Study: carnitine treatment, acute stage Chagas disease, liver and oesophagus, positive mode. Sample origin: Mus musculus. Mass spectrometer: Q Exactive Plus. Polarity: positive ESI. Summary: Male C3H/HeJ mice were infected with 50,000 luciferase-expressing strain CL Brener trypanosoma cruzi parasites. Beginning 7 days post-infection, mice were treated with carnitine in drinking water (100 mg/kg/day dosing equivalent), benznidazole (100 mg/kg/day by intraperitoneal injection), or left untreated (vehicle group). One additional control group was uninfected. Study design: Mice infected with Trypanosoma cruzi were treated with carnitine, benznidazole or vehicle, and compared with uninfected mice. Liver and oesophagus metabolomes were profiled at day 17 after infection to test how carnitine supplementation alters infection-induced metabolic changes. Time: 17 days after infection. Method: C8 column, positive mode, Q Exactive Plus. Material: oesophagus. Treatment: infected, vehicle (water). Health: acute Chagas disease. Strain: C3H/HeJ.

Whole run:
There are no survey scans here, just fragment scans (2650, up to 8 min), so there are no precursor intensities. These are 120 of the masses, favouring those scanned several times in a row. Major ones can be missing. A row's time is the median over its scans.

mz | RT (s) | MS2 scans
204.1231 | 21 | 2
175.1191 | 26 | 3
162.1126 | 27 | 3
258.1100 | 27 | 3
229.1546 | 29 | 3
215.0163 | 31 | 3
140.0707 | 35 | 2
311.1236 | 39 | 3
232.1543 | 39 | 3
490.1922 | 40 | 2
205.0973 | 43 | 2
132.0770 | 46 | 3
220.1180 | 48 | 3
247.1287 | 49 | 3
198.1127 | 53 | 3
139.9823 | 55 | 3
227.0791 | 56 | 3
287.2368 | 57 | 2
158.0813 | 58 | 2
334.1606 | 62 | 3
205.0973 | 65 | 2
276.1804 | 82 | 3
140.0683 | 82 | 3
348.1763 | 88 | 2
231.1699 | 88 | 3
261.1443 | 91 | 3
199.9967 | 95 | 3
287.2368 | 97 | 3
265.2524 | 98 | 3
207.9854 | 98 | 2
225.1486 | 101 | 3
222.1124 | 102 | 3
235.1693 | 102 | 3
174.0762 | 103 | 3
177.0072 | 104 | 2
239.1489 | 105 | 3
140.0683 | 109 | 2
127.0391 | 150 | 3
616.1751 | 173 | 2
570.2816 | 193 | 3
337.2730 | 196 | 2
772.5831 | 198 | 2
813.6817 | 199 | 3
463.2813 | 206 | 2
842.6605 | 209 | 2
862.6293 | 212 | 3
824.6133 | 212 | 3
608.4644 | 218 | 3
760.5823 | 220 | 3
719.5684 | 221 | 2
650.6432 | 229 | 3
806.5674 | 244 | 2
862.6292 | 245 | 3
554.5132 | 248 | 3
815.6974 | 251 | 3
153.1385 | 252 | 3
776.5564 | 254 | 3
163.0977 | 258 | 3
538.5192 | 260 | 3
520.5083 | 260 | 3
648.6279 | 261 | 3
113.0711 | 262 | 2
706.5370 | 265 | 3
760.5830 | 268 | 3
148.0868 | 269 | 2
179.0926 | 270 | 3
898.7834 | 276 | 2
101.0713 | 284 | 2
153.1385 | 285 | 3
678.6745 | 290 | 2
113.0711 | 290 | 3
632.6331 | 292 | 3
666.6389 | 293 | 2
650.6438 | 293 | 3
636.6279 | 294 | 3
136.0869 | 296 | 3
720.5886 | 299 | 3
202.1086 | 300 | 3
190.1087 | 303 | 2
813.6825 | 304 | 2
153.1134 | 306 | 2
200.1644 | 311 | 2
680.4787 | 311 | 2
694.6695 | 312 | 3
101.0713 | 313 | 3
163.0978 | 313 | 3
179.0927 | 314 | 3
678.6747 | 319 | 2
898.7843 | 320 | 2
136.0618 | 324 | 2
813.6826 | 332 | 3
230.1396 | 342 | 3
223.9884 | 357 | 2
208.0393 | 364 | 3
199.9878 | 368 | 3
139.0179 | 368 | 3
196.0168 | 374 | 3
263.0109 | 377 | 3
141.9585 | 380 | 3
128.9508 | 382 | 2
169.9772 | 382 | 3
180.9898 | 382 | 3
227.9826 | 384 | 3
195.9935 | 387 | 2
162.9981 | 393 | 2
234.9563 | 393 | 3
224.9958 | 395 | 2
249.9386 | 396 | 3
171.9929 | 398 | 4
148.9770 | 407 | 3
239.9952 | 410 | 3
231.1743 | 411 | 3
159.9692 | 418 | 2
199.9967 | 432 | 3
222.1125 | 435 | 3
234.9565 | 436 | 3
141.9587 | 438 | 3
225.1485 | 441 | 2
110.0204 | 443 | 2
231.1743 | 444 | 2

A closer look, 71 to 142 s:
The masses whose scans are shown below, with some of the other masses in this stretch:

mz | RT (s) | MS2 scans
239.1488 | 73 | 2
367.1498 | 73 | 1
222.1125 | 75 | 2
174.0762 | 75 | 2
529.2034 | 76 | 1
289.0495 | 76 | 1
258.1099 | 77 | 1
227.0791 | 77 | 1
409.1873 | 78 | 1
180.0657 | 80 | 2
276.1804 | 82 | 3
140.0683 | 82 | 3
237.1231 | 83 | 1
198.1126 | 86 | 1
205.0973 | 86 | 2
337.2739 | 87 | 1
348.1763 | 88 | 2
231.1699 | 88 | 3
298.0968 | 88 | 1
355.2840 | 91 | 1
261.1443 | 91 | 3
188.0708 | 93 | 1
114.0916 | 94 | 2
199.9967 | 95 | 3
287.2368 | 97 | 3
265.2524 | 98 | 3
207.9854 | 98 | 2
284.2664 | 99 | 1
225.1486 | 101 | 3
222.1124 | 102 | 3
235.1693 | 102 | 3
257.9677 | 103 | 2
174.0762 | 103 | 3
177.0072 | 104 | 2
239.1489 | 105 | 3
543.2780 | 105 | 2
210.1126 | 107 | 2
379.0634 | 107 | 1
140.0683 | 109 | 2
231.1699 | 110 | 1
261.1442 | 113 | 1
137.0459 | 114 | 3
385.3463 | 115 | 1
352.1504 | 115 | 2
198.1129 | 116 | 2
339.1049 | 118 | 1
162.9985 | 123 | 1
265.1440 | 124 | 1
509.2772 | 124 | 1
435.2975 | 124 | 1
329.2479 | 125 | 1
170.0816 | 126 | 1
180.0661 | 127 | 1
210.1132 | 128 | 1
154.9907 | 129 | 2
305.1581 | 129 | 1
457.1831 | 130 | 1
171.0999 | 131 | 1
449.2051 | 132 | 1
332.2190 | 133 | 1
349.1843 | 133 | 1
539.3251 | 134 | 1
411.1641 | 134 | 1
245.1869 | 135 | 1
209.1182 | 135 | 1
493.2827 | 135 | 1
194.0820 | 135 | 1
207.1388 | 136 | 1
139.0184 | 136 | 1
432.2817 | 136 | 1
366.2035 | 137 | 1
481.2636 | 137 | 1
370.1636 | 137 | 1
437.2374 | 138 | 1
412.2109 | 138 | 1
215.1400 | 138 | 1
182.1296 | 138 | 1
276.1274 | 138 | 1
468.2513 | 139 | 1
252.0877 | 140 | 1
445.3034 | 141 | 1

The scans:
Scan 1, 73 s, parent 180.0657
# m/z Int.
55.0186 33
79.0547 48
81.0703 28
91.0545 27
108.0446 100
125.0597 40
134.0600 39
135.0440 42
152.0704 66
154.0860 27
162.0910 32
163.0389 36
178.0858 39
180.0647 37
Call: Composition C9H10NO3+; not identified further. Confidence 1.00.
Possible structures for C9H11NO4 [M+H-H2O]+ (probability):
  dopa, NC(Cc1ccc(O)c(O)c1)C(=O)O, p=0.20
  not listed, p=0.80
Peak formulas, by exact mass:
  55.0186 C3H3O+
  79.0547 C6H7+
  81.0703 C6H9+ (C3HNO3 lost)
  91.0545 C7H7+ (C2H3NO3 lost)
  108.0446 C6H6NO+ (C3H4O2 lost)
  125.0597 C7H9O2+ (C2HNO lost)
  134.0600 C8H8NO+ (CH2O2 lost)
  135.0440 C8H7O2+ (CH3NO lost)
  152.0704 C8H10NO2+ (CO lost)
  163.0389 C9H7O3+ (NH3 lost)
  180.0647 C9H10NO3+ (precursor)

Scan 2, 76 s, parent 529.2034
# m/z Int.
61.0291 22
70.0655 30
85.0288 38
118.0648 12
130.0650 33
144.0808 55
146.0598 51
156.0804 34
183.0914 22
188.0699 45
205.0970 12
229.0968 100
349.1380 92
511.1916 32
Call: C23H33N2O12+; most likely C23H32N2O12 as [M+H]+. No structure assigned. Confidence 0.98.
Peak formulas, by exact mass:
  61.0291 C2H5O2+
  70.0655 C4H8N+
  85.0288 C4H5O2+
  118.0648 C8H8N+
  130.0650 C9H8N+
  144.0808 C10H10N+
  146.0598 C9H8NO+
  156.0804 C11H10N+
  183.0914 C12H11N2+
  205.0970 C11H13N2O2+
  229.0968 C13H13N2O2+
  349.1380 C14H23NO9+•
  511.1916 C23H31N2O11+ (H2O lost)

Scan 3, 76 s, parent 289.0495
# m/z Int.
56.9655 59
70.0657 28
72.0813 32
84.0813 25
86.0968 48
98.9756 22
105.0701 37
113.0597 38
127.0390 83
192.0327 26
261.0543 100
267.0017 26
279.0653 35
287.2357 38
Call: Low-mass fragments fit 105.0701 C8H9+, 86.0968 C5H12N+, 84.0813 C5H10N+, 72.0813 C4H10N+, 70.0657 C4H8N+. Formula: undetermined. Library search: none.

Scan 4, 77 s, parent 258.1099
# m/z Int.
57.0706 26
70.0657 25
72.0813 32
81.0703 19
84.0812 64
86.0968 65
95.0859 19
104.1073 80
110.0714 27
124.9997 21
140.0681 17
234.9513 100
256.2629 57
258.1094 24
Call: Composition C8H21NO6P+; not identified further. This scan alone may not settle the call. Confidence 0.90.
Peak formulas, by exact mass:
  57.0706 C4H9+
  70.0657 C4H8N+
  72.0813 C4H10N+
  81.0703 C6H9+
  84.0812 C5H10N+
  86.0968 C5H12N+
  95.0859 C7H11+
  104.1073 C5H14NO+
  124.9997 C2H6O4P+
  258.1094 C8H21NO6P+ (precursor)

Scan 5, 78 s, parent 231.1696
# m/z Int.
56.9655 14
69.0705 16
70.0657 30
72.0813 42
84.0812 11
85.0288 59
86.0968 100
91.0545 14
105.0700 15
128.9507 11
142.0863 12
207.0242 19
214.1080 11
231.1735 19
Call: Composition C11H23N2O3+; not identified further. This scan alone may not settle the call. Confidence 0.90.
Peak formulas, by exact mass:
  69.0705 C5H9+
  70.0657 C4H8N+
  72.0813 C4H10N+
  84.0812 C5H10N+
  85.0288 C4H5O2+
  86.0968 C5H12N+
  91.0545 C7H7+
  105.0700 C8H9+
  142.0863 C7H12NO2+ (C4H11NO lost)
  231.1735 C11H23N2O3+ (precursor)

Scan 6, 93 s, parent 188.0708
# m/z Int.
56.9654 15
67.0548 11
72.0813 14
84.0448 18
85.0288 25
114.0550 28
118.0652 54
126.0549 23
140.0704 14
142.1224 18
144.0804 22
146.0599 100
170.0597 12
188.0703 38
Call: Composition C11H10NO2+; not identified further. May be an in-source fragment. Confidence 1.00.
Peak formulas, by exact mass:
  67.0548 C5H7+
  84.0448 C4H6NO+
  85.0288 C4H5O2+
  118.0652 C8H8N+ (C3H2O2 lost)
  144.0804 C10H10N+ (CO2 lost)
  146.0599 C9H8NO+ (C2H2O lost)
  170.0597 C11H8NO+ (H2O lost)
  188.0703 C11H10NO2+ (precursor)

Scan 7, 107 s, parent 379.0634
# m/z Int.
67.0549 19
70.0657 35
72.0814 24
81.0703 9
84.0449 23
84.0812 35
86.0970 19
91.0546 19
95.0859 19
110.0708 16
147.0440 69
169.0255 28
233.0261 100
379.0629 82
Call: Low-mass fragments fit 110.0708 C5H8N3+, 95.0859 C7H11+, 91.0546 C7H7+, 86.0970 C5H12N+, 84.0812 C5H10N+, 84.0449 C4H6NO+, 81.0703 C6H9+, 72.0814 C4H10N+, 70.0657 C4H8N+, 67.0549 C5H7+. Formula: undetermined. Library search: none.

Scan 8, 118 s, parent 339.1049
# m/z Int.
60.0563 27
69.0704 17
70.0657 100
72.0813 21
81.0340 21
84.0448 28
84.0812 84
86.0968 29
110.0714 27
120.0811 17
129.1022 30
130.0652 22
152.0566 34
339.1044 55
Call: Low-mass fragments fit 130.0652 C9H8N+, 120.0811 C8H10N+, 110.0714 C5H8N3+, 86.0968 C5H12N+, 84.0812 C5H10N+, 84.0448 C4H6NO+, 81.0340 C5H5O+, 72.0813 C4H10N+, 70.0657 C4H8N+, 69.0704 C5H9+. Formula: undetermined. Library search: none.

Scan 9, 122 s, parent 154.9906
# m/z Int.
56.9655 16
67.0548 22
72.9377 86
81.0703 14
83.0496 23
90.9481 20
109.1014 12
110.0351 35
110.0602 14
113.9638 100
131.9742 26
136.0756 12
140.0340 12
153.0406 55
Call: Reads as iron adduct ion (FeC4H7N2O+). Confidence 0.94.

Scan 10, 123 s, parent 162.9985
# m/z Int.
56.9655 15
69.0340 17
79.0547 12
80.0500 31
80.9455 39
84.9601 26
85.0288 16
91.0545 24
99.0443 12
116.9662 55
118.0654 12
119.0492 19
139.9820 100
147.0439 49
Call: Reads as inorganic or metal-containing ion. This scan alone may not settle the call. Confidence 0.77.

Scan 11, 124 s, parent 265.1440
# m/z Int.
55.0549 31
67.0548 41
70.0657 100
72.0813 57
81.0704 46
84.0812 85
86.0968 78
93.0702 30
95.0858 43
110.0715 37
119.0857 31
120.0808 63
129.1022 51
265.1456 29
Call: Precursor loses C6H10O4 to 119.0857. Low-mass fragments fit 120.0808 C8H10N+, 119.0857 C9H11+, 110.0715 C5H8N3+, 95.0858 C7H11+, 93.0702 C7H9+, 86.0968 C5H12N+, 84.0812 C5H10N+, 81.0704 C6H9+, 72.0813 C4H10N+, 70.0657 C4H8N+, 67.0548 C5H7+, 55.0549 C4H7+. Tentative formulas, best first: C16H17N4+, score 0.27. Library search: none.

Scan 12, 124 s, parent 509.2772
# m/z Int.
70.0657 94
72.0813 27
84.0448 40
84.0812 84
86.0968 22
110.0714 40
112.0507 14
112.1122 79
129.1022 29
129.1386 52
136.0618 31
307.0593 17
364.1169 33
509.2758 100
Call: Tentative composition C28H37N4O5+. Confidence 0.69.
Peak formulas, by exact mass:
  70.0657 C4H8N+
  72.0813 C4H10N+
  84.0448 C4H6NO+
  84.0812 C5H10N+
  86.0968 C5H12N+
  110.0714 C5H8N3+
  112.0507 C4H6N3O+
  112.1122 C7H14N+
  129.1022 C6H13N2O+
  129.1386 C7H17N2+
  509.2758 C28H37N4O5+ (precursor)

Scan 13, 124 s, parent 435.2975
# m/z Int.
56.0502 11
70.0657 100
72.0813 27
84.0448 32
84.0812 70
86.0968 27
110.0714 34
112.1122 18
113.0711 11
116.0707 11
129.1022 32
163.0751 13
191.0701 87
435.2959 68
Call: Low-mass fragments fit 116.0707 C5H10NO2+, 113.0711 C5H9N2O+, 112.1122 C7H14N+, 110.0714 C5H8N3+, 86.0968 C5H12N+, 84.0812 C5H10N+, 84.0448 C4H6NO+, 72.0813 C4H10N+, 70.0657 C4H8N+, 56.0502 C3H6N+. Formula: undetermined. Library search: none.

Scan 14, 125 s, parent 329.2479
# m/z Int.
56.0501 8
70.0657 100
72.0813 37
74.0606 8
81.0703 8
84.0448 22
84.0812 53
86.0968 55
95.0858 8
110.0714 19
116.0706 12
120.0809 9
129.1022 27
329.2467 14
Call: Low-mass fragments fit 120.0809 C8H10N+, 116.0706 C5H10NO2+, 110.0714 C5H8N3+, 95.0858 C7H11+, 86.0968 C5H12N+, 84.0812 C5H10N+, 84.0448 C4H6NO+, 81.0703 C6H9+, 74.0606 C3H8NO+, 72.0813 C4H10N+, 70.0657 C4H8N+, 56.0501 C3H6N+. Formula: undetermined. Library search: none.

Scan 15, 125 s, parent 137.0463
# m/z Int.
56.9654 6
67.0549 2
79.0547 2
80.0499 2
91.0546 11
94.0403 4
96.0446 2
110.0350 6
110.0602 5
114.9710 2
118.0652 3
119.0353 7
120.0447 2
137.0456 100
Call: C5H5N4O+; most likely C5H4N4O as [M+H]+. No structure assigned.

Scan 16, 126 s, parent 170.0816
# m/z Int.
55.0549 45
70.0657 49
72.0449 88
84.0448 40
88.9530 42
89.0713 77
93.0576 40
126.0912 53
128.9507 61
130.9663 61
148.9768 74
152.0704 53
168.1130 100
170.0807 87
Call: Tentative composition C8H12NO3+. Confidence 0.70.
Peak formulas, by exact mass:
  55.0549 C4H7+
  70.0657 C4H8N+
  72.0449 C3H6NO+ (C5H6O2 lost)
  84.0448 C4H6NO+ (C4H6O2 lost)
  93.0576 C6H7N+•
  126.0912 C7H12NO+ (CO2 lost)
  152.0704 C8H10NO2+ (H2O lost)
  170.0807 C8H12NO3+ (precursor)

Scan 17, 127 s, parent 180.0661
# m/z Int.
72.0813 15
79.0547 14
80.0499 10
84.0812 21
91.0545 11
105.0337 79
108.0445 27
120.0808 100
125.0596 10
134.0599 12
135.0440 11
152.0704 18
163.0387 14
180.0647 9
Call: Tentative composition C9H10NO3+. This scan alone may not settle the call. Confidence 0.50.
Possible structures for C9H9NO3 [M+H]+ (probability):
  Hippuric acid, O=C(O)CNC(=O)c1ccccc1, p=0.22
  not listed, p=0.78
Peak formulas, by exact mass:
  79.0547 C6H7+
  80.0499 C5H6N+
  91.0545 C7H7+ (C2H3NO3 lost)
  105.0337 C7H5O+ (C2H5NO2 lost)
  108.0445 C6H6NO+ (C3H4O2 lost)
  125.0596 C7H9O2+ (C2HNO lost)
  134.0599 C8H8NO+ (CH2O2 lost)
  135.0440 C8H7O2+ (CH3NO lost)
  152.0704 C8H10NO2+ (CO lost)
  163.0387 C9H7O3+ (NH3 lost)
  180.0647 C9H10NO3+ (precursor)

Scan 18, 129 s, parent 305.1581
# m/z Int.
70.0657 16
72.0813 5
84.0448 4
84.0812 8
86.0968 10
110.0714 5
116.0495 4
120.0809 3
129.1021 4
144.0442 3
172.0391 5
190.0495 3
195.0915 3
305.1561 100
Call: Low-mass fragments fit 120.0809 C8H10N+, 110.0714 C5H8N3+, 86.0968 C5H12N+, 84.0812 C5H10N+, 84.0448 C4H6NO+, 72.0813 C4H10N+, 70.0657 C4H8N+. Formula: undetermined. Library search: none.

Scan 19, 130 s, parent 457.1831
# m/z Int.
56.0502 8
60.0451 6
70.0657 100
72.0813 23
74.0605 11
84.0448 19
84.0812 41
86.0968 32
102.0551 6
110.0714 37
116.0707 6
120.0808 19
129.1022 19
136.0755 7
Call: Low-mass fragments fit 120.0808 C8H10N+, 116.0707 C5H10NO2+, 110.0714 C5H8N3+, 102.0551 C4H8NO2+, 86.0968 C5H12N+, 84.0812 C5H10N+, 84.0448 C4H6NO+, 74.0605 C3H8NO+, 72.0813 C4H10N+, 70.0657 C4H8N+, 60.0451 C2H6NO+, 56.0502 C3H6N+. Tentative formulas, best first: C21H25N6O6+, score 0.29. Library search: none.

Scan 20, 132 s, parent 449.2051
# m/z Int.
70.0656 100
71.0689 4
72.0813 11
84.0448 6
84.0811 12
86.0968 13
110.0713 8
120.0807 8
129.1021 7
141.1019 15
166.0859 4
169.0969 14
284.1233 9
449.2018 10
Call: Low-mass fragments fit 120.0807 C8H10N+, 110.0713 C5H8N3+, 86.0968 C5H12N+, 84.0811 C5H10N+, 84.0448 C4H6NO+, 72.0813 C4H10N+, 70.0656 C4H8N+. Formula: undetermined. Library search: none.

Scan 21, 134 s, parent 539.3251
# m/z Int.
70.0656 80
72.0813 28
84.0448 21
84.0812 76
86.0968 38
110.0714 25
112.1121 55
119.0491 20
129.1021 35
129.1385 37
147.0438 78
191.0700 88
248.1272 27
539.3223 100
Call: C30H43N4O5+; most likely C30H42N4O5 as [M+H]+. No structure assigned. Confidence 0.93.
Peak formulas, by exact mass:
  70.0656 C4H8N+
  72.0813 C4H10N+
  84.0448 C4H6NO+
  84.0812 C5H10N+
  86.0968 C5H12N+
  110.0714 C5H8N3+
  112.1121 C7H14N+
  119.0491 C8H7O+
  129.1021 C6H13N2O+
  129.1385 C7H17N2+
  147.0438 C9H7O2+
  191.0700 C11H11O3+
  248.1272 C12H16N4O2+•
  539.3223 C30H43N4O5+ (precursor)

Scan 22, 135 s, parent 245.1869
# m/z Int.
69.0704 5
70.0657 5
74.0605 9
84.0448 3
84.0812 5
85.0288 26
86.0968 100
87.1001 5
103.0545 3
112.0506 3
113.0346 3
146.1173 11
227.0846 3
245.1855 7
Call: Tentative: H-Leu-Ile-OH (C12H24N2O3, [M+H]+), CCC(C)C(NC(=O)C(N)CC(C)C)C(=O)O, or a close isomer.
Peak formulas, by exact mass:
  69.0704 C5H9+
  70.0657 C4H8N+
  74.0605 C3H8NO+
  84.0812 C5H10N+
  86.0968 C5H12N+
  146.1173 C7H16NO2+ (C5H9NO lost)
  245.1855 C12H25N2O3+ (precursor)

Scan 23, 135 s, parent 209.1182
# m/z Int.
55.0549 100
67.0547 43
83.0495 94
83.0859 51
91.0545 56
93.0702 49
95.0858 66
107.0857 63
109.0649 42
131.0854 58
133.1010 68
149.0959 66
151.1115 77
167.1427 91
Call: Low-mass fragments fit 133.1010 C10H13+, 131.0854 C10H11+, 109.0649 C7H9O+, 107.0857 C8H11+, 95.0858 C7H11+, 93.0702 C7H9+, 91.0545 C7H7+, 83.0859 C6H11+, 83.0495 C5H7O+, 67.0547 C5H7+, 55.0549 C4H7+. Formula: undetermined. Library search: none.

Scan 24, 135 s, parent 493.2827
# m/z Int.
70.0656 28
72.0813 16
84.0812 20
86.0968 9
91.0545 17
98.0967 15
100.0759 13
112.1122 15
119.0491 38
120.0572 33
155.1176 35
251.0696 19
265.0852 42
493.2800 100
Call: C28H37N4O4+; most likely C28H36N4O4 as [M+H]+. No structure assigned. Confidence 0.75.
Possible structures for C28H36N4O4 [M+H]+ (probability):
  O=C1C2c3cc(ccc3OC2c2ccc(O)cc2)C2CC(O)=NCCCN1CCCCNCCCN2, p=0.24
  O=C1CC2NCCCNCCCCN(CCCN1)C(=O)C=Cc1ccc(O)c(c1)Oc1ccc2cc1, p=0.20
  O=C1CC2NCCCNCCCCN(CCCN1)C(=O)C1c3c(cccc32)OC1c1ccc(O)cc1, p=0.06
  O=C1CC2NCCCCNCCCN(CCCN1)C(=O)C1c3cc2ccc3OC1c1ccc(O)cc1, p=0.03
  not listed, p=0.47
Peak formulas, by exact mass:
  70.0656 C4H8N+
  72.0813 C4H10N+
  84.0812 C5H10N+
  86.0968 C5H12N+
  91.0545 C7H7+
  98.0967 C6H12N+
  100.0759 C5H10NO+
  112.1122 C7H14N+
  119.0491 C8H7O+
  120.0572 C8H8O+•
  155.1176 C8H15N2O+
  493.2800 C28H37N4O4+ (precursor)

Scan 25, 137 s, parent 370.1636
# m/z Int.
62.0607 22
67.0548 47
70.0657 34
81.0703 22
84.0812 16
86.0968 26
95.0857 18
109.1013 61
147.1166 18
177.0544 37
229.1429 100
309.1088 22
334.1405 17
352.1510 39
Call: Composition C14H29NO8P+; not identified further. Confidence 0.94. Class: Glycerophospholipids.
Peak formulas, by exact mass:
  62.0607 C2H8NO+
  67.0548 C5H7+
  70.0657 C4H8N+
  81.0703 C6H9+
  84.0812 C5H10N+
  86.0968 C5H12N+
  95.0857 C7H11+
  109.1013 C8H13+
  147.1166 C11H15+
  177.0544 C10H9O3+
  229.1429 C12H21O4+
  334.1405 C14H25NO6P+ (2 H2O lost)
  352.1510 C14H27NO7P+ (H2O lost)

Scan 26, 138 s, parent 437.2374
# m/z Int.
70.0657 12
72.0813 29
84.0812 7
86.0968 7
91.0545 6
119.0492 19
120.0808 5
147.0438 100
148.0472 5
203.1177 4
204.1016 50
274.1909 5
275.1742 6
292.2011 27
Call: Low-mass fragments fit 91.0545 C7H7+, 86.0968 C5H12N+, 84.0812 C5H10N+, 72.0813 C4H10N+, 70.0657 C4H8N+. Formula: undetermined. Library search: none.

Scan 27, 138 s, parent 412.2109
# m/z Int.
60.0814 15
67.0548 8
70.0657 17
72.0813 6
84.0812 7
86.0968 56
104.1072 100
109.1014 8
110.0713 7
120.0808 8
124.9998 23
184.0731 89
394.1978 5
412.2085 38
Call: A weak lead: LPC 9:1;O, C17H34NO8P, [M+H]+. Confidence 0.75.
Peak formulas, by exact mass:
  60.0814 C3H10N+
  67.0548 C5H7+
  70.0657 C4H8N+
  72.0813 C4H10N+
  84.0812 C5H10N+
  86.0968 C5H12N+
  104.1072 C5H14NO+
  109.1014 C8H13+
  120.0808 C8H10N+
  124.9998 C2H6O4P+
  184.0731 C5H15NO4P+
  394.1978 C17H33NO7P+ (H2O lost)
  412.2085 C17H35NO8P+ (precursor)

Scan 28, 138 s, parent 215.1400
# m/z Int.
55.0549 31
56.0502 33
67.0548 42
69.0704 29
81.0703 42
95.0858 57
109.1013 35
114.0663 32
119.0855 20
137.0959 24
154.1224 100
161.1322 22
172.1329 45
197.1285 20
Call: [M+H]+ of C10H18N2O3; best candidate, uncertain: Dethiobiotin, CC1NC(=O)NC1CCCCCC(=O)O. This scan alone may not settle the call. Confidence 0.59.
Possible structures for C10H18N2O3 [M+H]+ (probability):
  Dethiobiotin, CC1NC(=O)NC1CCCCCC(=O)O, p=0.59
  not listed, p=0.41
Peak formulas, by exact mass:
  55.0549 C4H7+
  56.0502 C3H6N+
  67.0548 C5H7+
  69.0704 C5H9+
  81.0703 C6H9+
  95.0858 C7H11+
  109.1013 C8H13+
  119.0855 C9H11+
  137.0959 C9H13O+ (CH6N2O2 lost)
  154.1224 C9H16NO+ (CH3NO2 lost)
  172.1329 C9H18NO2+ (HNCO lost)
  197.1285 C10H17N2O2+ (H2O lost)

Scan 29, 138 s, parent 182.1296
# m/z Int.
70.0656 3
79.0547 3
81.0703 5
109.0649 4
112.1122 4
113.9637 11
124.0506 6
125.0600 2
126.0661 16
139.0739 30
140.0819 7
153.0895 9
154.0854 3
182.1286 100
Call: C9H16N3O+; most likely C9H15N3O as [M+H]+. No structure assigned. Confidence 0.73.
Peak formulas, by exact mass:
  70.0656 C4H8N+
  79.0547 C6H7+
  81.0703 C6H9+
  109.0649 C7H9O+ (C2H7N3 lost)
  112.1122 C7H14N+ (C2H2N2O lost)
  124.0506 C5H6N3O+ (C4H10 lost)
  126.0661 C5H8N3O+ (C4H8 lost)
  139.0739 C6H9N3O+•
  140.0819 C6H10N3O+ (C3H6 lost)
  153.0895 C7H11N3O+•
  182.1286 C9H16N3O+ (precursor)

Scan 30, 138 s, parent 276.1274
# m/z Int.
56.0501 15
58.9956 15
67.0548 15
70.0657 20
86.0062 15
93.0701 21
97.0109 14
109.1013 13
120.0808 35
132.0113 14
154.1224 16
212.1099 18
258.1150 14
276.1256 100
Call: [M+H]+ of C12H21NO4S; best candidate, uncertain: 2-(7-carboxyheptyl)-1,3-thiazolidine-4-carboxylic acid, O=C(O)CCCCCCCC1NC(C(=O)O)CS1. Confidence 0.69.
Possible structures for C12H21NO4S [M+H]+ (probability):
  2-(7-carboxyheptyl)-1,3-thiazolidine-4-carboxylic acid, O=C(O)CCCCCCCC1NC(C(=O)O)CS1, p=0.69
  not listed, p=0.31
Peak formulas, by exact mass:
  56.0501 C3H6N+
  58.9956 C2H3S+
  67.0548 C5H7+
  70.0657 C4H8N+
  86.0062 C3H4NS+
  93.0701 C7H9+
  97.0109 C5H5S+
  109.1013 C8H13+
  120.0808 C8H10N+
  132.0113 C4H6NO2S+
  154.1224 C9H16NO+
  212.1099 C11H18NOS+ (CH2O2 + H2O lost)
  276.1256 C12H22NO4S+ (precursor)

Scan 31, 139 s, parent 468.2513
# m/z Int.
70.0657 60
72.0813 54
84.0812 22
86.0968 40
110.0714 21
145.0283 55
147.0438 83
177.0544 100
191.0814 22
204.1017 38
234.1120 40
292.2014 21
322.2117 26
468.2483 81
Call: C26H34N3O5+; most likely C26H33N3O5 as [M+H]+. No structure assigned. Confidence 0.97.
Possible structures for C26H33N3O5 [M+H]+ (probability):
  COc1cc(C=CC(=O)N(CCCCN)CCCNC(=O)C=Cc2ccc(O)cc2)ccc1O, p=0.18
  COc1cc(C=CC(=O)NCCCN(CCCCN)C(=O)C=Cc2ccc(O)cc2)ccc1O, p=0.10
  COc1cc(C=CC(=O)NCCCCNCCCNC(=O)C=Cc2ccc(O)cc2)ccc1O, p=0.04
  COc1cc(C=CC(=O)NCCCNCCCCNC(=O)C=Cc2ccc(O)cc2)ccc1O, p=0.04
  not listed, p=0.64
Peak formulas, by exact mass:
  70.0657 C4H8N+
  72.0813 C4H10N+
  84.0812 C5H10N+
  86.0968 C5H12N+
  110.0714 C5H8N3+
  145.0283 C9H5O2+
  147.0438 C9H7O2+
  177.0544 C10H9O3+
  191.0814 C10H11N2O2+
  204.1017 C12H14NO2+
  234.1120 C13H16NO3+
  292.2014 C16H26N3O2+
  322.2117 C17H28N3O3+
  468.2483 C26H34N3O5+ (precursor)

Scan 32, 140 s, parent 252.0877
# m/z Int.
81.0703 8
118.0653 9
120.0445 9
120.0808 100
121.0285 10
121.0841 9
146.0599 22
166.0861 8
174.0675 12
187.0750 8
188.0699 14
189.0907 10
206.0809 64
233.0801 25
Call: Low-mass fragments fit 120.0808 C8H10N+, 118.0653 C8H8N+, 81.0703 C6H9+. Formula: undetermined. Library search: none. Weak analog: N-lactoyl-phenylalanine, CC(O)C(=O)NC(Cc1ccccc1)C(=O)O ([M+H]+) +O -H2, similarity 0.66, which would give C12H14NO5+.

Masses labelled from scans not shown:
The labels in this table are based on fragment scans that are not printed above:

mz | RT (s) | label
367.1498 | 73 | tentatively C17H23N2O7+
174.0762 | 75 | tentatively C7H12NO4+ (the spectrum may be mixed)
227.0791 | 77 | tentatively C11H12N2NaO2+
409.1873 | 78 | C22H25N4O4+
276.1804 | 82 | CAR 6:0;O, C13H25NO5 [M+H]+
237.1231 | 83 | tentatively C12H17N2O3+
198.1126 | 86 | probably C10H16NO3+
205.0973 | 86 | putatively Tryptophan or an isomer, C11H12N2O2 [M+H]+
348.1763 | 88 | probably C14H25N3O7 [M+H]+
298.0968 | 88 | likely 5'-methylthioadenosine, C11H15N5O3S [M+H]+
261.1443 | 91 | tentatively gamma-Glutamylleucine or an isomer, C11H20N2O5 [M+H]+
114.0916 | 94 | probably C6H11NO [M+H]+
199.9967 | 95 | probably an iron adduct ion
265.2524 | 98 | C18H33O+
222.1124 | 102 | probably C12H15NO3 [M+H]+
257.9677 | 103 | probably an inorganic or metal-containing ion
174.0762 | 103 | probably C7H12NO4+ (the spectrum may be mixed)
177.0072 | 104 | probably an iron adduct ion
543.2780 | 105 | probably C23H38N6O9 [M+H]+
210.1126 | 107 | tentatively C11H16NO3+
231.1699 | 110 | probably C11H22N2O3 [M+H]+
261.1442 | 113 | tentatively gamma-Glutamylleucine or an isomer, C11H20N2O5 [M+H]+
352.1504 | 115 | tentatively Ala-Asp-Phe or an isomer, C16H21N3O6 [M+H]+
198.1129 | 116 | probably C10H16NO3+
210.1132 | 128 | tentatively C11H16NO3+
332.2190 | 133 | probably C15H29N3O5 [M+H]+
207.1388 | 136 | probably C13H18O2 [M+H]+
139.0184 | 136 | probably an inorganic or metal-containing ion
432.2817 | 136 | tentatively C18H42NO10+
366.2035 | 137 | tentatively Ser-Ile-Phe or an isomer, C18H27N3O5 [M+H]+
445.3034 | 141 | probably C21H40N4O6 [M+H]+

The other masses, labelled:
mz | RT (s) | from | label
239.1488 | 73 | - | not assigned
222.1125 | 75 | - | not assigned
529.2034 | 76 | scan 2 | probably C23H32N2O12 [M+H]+
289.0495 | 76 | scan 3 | not assigned
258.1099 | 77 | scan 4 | probably C8H21NO6P+
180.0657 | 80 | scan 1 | C9H10NO3+
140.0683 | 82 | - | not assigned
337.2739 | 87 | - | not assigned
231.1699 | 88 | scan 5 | probably C11H23N2O3+
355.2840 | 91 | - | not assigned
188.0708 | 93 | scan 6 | C11H10NO2+
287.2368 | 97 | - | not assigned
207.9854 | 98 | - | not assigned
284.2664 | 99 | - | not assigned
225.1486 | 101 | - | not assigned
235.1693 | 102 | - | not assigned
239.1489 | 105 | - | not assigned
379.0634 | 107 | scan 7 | not assigned
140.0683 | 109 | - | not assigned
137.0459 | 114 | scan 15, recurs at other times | probably C5H4N4O [M+H]+ (perhaps background, or a peak's tail)
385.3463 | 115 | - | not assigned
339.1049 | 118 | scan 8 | not assigned
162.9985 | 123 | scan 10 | probably an inorganic or metal-containing ion
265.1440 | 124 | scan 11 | not assigned
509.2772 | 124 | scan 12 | tentatively C28H37N4O5+
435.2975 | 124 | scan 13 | not assigned
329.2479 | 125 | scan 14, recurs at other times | not assigned (perhaps background, or a peak's tail)
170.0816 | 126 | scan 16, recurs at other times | tentatively C8H12NO3+ (perhaps background, or a peak's tail)
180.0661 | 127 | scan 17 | tentatively C9H10NO3+
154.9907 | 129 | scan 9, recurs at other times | probably an iron adduct ion (perhaps background, or a peak's tail)
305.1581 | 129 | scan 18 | not assigned
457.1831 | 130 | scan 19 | not assigned
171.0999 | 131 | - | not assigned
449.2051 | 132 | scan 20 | not assigned
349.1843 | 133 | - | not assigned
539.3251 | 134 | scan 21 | probably C30H42N4O5 [M+H]+
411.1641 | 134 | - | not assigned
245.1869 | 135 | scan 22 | tentatively H-Leu-Ile-OH or an isomer, C12H24N2O3 [M+H]+
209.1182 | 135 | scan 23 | not assigned
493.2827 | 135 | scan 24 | probably C28H36N4O4 [M+H]+
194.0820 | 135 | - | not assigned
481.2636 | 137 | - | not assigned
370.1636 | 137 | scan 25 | C14H29NO8P+
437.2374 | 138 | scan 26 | not assigned
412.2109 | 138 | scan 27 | tentatively LPC 9:1;O, C17H34NO8P [M+H]+
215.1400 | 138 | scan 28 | tentatively Dethiobiotin, C10H18N2O3 [M+H]+
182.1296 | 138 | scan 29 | probably C9H15N3O [M+H]+
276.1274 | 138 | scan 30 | tentatively 2-(7-carboxyheptyl)-1,3-thiazolidine-4-carboxylic acid, C12H21NO4S [M+H]+
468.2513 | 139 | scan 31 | probably C26H33N3O5 [M+H]+
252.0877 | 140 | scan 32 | not assigned